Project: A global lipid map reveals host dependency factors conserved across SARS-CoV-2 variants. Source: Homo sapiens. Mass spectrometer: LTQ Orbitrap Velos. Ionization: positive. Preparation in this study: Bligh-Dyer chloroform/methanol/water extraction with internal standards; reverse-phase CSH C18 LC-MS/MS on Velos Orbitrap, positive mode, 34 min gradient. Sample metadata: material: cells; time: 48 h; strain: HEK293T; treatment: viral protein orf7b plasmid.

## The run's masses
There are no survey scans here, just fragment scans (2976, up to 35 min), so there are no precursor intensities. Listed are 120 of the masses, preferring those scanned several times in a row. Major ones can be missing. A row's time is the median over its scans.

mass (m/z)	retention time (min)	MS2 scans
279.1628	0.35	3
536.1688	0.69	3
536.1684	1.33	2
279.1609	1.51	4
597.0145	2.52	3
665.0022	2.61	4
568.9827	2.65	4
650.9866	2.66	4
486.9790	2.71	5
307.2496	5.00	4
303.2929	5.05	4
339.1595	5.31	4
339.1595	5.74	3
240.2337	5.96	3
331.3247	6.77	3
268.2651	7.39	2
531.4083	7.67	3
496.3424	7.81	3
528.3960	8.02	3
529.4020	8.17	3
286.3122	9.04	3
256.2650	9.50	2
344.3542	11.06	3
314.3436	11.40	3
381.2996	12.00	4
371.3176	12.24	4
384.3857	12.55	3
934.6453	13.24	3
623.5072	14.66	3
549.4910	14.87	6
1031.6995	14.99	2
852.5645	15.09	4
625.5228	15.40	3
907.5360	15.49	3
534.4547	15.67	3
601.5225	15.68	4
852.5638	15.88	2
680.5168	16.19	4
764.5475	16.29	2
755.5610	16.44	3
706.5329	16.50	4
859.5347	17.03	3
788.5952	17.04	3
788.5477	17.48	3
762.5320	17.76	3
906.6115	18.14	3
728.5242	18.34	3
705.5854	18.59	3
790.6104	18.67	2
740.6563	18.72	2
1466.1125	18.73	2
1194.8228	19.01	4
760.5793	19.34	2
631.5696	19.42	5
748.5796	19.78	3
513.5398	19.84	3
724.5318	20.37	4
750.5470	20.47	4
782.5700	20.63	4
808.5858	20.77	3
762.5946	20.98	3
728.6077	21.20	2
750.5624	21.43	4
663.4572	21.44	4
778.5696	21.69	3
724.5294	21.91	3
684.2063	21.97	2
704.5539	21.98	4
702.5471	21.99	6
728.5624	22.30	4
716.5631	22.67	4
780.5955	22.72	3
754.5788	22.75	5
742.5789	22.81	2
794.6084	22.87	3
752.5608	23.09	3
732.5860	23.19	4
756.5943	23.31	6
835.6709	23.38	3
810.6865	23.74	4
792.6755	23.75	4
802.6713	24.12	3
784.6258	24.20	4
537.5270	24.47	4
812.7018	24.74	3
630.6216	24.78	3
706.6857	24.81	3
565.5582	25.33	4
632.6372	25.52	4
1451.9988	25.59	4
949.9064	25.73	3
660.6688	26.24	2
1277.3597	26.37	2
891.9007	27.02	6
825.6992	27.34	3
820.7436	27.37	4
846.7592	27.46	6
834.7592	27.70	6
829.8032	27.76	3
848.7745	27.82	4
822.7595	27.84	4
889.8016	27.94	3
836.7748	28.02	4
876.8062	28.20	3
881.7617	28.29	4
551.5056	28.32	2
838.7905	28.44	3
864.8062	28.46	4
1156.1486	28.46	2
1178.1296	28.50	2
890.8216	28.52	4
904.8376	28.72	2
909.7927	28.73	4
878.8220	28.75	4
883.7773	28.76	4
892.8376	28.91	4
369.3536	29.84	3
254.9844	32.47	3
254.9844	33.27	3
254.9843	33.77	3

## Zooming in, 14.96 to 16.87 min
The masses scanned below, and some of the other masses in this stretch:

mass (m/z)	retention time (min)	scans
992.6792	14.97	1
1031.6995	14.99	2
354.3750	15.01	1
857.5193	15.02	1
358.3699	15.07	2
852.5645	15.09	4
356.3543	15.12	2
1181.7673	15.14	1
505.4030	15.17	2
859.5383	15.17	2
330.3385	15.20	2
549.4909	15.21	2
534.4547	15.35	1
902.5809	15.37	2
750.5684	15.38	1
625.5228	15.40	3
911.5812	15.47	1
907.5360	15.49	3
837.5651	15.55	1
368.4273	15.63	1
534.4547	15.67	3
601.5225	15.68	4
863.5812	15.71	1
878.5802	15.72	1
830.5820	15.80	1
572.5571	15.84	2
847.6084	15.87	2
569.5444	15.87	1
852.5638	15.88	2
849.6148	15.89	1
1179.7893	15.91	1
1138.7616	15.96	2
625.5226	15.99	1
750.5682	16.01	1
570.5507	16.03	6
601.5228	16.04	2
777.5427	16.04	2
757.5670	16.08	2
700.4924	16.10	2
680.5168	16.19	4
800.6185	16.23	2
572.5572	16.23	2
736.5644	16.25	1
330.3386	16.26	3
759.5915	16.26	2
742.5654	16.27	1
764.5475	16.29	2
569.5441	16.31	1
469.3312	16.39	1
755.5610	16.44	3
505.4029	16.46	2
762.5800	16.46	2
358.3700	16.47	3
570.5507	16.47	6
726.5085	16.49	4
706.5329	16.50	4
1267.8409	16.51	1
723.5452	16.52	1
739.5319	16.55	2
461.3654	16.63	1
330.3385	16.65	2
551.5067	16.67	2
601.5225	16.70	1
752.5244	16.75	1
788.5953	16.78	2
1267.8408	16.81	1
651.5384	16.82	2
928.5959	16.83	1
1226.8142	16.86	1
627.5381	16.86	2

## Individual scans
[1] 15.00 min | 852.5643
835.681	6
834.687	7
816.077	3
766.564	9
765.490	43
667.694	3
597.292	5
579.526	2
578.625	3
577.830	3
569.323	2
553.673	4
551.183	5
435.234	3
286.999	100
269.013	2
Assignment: Ion formula probably C43H83NO13P+. Another ion of the same compound would help confirm this.

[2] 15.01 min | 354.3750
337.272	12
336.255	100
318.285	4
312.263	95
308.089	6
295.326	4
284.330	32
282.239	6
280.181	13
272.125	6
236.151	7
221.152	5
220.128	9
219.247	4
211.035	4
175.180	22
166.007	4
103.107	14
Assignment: Ion formula probably C23H48NO+. This scan alone may not settle the call. Some main peaks are unassigned, so the spectrum may be mixed.

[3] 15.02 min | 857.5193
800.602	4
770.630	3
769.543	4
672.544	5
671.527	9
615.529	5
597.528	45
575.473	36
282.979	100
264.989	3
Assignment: Probably PI 34:2, C43H79O13P, as [M+Na]+. This scan alone may not settle the call.

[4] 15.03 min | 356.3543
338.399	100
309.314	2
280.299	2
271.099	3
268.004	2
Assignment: The ion is C22H46NO2+. Some main peaks are unassigned, so the spectrum may be mixed.

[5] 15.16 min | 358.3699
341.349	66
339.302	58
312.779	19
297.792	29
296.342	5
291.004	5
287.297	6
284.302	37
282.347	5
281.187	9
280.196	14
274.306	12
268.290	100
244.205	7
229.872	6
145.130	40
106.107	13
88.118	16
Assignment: Ion formula probably C22H48NO2+.

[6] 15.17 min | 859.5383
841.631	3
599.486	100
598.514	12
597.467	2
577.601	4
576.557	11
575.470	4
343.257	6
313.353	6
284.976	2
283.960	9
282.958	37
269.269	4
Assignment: Likely formula C45H79O13P ([M+H]+, ion C45H80O13P+). This scan alone may not settle the call.

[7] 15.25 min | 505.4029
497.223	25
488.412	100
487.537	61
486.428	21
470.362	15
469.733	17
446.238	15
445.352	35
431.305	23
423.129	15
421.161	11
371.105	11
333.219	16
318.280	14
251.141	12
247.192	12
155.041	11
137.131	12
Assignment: Ion formula probably C30H53N2O4+. This scan alone may not settle the call. Some main peaks are unassigned, so the spectrum may be mixed.

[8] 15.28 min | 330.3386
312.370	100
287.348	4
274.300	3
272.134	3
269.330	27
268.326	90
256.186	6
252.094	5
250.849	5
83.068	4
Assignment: Ion formula probably C20H44NO2+. This scan alone may not settle the call. Some main peaks are unassigned, so the spectrum may be mixed.

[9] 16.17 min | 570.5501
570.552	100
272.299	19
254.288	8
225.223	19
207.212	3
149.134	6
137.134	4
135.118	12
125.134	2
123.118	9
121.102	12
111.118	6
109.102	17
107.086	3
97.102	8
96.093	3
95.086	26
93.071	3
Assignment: By mass alone: 135.118 C10H15+, 123.118 C9H15+, 121.102 C9H13+, 109.102 C8H13+, 95.086 C7H11+.

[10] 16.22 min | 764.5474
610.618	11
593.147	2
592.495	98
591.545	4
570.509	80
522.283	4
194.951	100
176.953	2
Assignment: Ion formula probably C40H79NO10P+. This scan alone may not settle the call.

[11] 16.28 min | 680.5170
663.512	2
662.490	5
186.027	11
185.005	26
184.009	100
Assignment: Ion formula probably C36H73NO8P+. What was isolated is the M+2 isotope of that ion.

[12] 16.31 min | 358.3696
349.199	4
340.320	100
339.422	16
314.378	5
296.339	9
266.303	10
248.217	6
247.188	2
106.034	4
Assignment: Ion formula probably C22H48NO2+.

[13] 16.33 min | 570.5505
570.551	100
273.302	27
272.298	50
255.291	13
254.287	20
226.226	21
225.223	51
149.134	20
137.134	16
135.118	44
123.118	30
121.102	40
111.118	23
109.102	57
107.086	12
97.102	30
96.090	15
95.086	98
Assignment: By mass alone: 135.118 C10H15+, 123.118 C9H15+, 121.102 C9H13+, 109.102 C8H13+, 95.086 C7H11+.

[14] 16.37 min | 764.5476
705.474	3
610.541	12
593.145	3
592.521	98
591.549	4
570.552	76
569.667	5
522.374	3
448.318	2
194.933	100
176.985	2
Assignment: Ion formula probably C40H79NO10P+.

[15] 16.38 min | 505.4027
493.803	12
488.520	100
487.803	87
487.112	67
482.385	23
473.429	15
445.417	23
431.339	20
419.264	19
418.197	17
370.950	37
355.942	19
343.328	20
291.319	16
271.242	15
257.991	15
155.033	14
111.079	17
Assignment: Ion formula probably C30H53N2O4+. This scan alone may not settle the call. Some main peaks are unassigned, so the spectrum may be mixed.

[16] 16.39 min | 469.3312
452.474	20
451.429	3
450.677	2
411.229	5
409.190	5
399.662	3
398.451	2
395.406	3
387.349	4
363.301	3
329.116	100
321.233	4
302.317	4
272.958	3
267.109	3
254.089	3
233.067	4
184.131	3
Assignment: Ion formula probably C28H46NaO4+. This scan alone may not settle the call. Some main peaks are unassigned, so the spectrum may be mixed.

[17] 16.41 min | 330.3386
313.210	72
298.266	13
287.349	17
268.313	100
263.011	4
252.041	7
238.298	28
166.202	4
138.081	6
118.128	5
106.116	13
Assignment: The ion is C20H44NO2+. Some main peaks are unassigned, so the spectrum may be mixed.

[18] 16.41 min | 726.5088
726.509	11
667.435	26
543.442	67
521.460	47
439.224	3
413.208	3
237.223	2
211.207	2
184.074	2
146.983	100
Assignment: Losses from the precursor: C3H9N to 667.435. Likely formula C38H74NO8P ([M+Na]+, ion C38H74NNaO8P+). Class: Glycerophospholipids.

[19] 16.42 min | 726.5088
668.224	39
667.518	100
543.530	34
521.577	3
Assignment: Ion formula probably C38H74NNaO8P+. This scan alone may not settle the call.

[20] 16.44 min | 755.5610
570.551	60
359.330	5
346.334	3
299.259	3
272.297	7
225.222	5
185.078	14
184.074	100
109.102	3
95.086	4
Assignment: Tentative formulas, best first: C45H75N2O7+, score 0.30.

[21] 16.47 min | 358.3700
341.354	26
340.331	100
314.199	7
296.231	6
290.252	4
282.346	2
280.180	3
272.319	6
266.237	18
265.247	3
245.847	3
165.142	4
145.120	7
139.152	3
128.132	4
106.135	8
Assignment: Ion formula probably C22H48NO2+. This scan alone may not settle the call.

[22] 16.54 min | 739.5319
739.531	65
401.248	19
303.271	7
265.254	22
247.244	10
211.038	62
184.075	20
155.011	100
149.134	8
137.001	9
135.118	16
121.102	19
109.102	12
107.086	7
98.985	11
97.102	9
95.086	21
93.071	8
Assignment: Tentative formulas, best first: C42H76O8P+, score 0.51. The first would be C42H75O8P as [M+H]+. If C42H76O8P+: fragment formulas: 211.038 C6H12O6P+, 155.011 C3H8O5P+.

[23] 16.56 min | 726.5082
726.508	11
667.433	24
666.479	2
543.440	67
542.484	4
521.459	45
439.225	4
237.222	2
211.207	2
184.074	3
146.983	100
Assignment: Assigned ions: 543.440 C33H60NaO4+, 521.459 C33H61O4+, 146.983 C2H5NaO4P+. Likely formula C38H74NO8P ([M+Na]+, ion C38H74NNaO8P+). Class: Glycerophospholipids.

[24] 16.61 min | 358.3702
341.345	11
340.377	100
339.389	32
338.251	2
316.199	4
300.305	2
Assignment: Losses from the precursor: NH3 to 341.345. Ion formula probably C22H48NO2+. Some main peaks are unassigned, so the spectrum may be mixed.

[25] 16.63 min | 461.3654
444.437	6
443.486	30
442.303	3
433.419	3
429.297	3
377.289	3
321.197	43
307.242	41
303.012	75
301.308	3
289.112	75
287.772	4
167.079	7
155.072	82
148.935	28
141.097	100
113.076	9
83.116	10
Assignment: The ion is C29H49O4+. This scan alone may not settle the call. Some main peaks are unassigned, so the spectrum may be mixed.

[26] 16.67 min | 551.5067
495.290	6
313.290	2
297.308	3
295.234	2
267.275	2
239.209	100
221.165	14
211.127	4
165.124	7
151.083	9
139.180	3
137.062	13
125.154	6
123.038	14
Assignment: The ion is C35H67O4+. This scan alone may not settle the call. Some main peaks are unassigned, so the spectrum may be mixed.

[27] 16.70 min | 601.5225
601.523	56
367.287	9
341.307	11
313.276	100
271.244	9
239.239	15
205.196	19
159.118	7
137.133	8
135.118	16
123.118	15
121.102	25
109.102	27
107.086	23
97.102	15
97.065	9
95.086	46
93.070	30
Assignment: Ion formula probably C39H69O4+.

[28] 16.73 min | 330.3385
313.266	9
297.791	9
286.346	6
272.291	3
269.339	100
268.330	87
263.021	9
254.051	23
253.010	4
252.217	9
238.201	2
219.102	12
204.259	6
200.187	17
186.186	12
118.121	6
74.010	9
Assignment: Ion formula probably C20H44NO2+. Some main peaks are unassigned, so the spectrum may be mixed.

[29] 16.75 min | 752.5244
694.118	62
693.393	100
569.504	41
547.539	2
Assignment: Ion formula probably C40H76NNaO8P+. Some main peaks are unassigned, so the spectrum may be mixed.

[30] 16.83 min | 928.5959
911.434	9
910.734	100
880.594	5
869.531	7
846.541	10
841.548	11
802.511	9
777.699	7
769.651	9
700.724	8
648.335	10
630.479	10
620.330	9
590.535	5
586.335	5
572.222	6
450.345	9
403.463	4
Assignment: Assigned product ions: 590.535 C41H68NO+, 450.345 C23H48NO7+. Ion formula probably C49H87NO13P+.

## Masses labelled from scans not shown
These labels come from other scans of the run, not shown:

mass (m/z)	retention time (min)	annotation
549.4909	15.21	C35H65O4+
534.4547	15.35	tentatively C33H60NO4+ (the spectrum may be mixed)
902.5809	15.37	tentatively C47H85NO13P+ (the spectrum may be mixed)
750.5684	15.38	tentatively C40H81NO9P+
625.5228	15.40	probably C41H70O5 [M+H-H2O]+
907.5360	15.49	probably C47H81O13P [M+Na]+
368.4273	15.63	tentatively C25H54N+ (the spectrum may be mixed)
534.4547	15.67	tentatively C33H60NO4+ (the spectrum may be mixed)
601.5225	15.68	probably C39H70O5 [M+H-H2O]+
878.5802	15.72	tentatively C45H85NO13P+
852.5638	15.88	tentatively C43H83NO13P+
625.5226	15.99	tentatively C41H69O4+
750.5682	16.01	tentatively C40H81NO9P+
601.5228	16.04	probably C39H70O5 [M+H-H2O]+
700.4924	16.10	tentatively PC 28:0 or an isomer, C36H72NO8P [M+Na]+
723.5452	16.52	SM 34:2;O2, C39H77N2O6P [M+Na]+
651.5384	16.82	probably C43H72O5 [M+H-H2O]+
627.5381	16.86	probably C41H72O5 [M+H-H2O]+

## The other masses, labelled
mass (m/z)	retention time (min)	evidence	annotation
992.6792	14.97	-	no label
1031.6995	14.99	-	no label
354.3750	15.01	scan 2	tentatively C23H48NO+ (the spectrum may be mixed)
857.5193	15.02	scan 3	likely PI 34:2, C43H79O13P [M+Na]+
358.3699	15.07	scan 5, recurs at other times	tentatively C22H48NO2+ (perhaps background, or a peak's tail)
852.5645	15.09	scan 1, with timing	probably [M+NH4]+ of the molecule that gives 857.5193 (likely PI 34:2)
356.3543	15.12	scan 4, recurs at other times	probably C22H46NO2+ (the spectrum may be mixed) (perhaps background, or a peak's tail)
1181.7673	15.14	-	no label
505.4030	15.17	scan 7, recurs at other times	tentatively C30H53N2O4+ (the spectrum may be mixed) (perhaps background, or a peak's tail)
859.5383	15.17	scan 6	probably C45H79O13P [M+H]+
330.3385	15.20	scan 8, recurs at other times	tentatively C20H44NO2+ (the spectrum may be mixed) (perhaps background, or a peak's tail)
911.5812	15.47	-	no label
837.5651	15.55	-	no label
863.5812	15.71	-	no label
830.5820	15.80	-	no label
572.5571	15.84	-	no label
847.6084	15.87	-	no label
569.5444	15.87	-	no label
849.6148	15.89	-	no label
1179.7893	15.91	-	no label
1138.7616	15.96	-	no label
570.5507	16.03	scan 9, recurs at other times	no label (perhaps background, or a peak's tail)
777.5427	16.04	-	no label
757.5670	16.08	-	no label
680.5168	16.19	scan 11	perhaps an isotope peak of C36H73NO8P+
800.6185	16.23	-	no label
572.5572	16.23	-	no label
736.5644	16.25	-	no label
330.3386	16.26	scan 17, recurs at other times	probably C20H44NO2+ (the spectrum may be mixed) (perhaps background, or a peak's tail)
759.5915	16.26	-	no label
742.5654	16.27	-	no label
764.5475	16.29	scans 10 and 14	tentatively C40H79NO10P+
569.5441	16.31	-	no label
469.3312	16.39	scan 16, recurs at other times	tentatively C28H46NaO4+ (the spectrum may be mixed) (perhaps background, or a peak's tail)
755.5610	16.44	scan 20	no label
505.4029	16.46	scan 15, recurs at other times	tentatively C30H53N2O4+ (the spectrum may be mixed) (perhaps background, or a peak's tail)
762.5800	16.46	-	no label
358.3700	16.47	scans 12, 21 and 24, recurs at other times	tentatively C22H48NO2+ (perhaps background, or a peak's tail)
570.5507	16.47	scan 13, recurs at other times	no label (perhaps background, or a peak's tail)
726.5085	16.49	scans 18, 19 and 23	probably C38H74NO8P [M+Na]+
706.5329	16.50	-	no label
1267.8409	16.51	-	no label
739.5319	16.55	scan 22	no label
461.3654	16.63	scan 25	probably C29H49O4+ (the spectrum may be mixed)
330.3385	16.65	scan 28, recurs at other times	tentatively C20H44NO2+ (the spectrum may be mixed) (perhaps background, or a peak's tail)
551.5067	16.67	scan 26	probably C35H67O4+ (the spectrum may be mixed)
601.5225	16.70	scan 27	tentatively C39H69O4+
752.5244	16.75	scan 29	tentatively C40H76NNaO8P+ (the spectrum may be mixed)
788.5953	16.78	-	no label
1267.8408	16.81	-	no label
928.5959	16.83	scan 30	tentatively C49H87NO13P+
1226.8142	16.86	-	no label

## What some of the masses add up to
- At 15.02 min, 2 masses probably come from one molecule, likely PI 34:2 (C43H79O13P): 857.5193 [M+Na]+ and 852.5645 [M+NH4]+.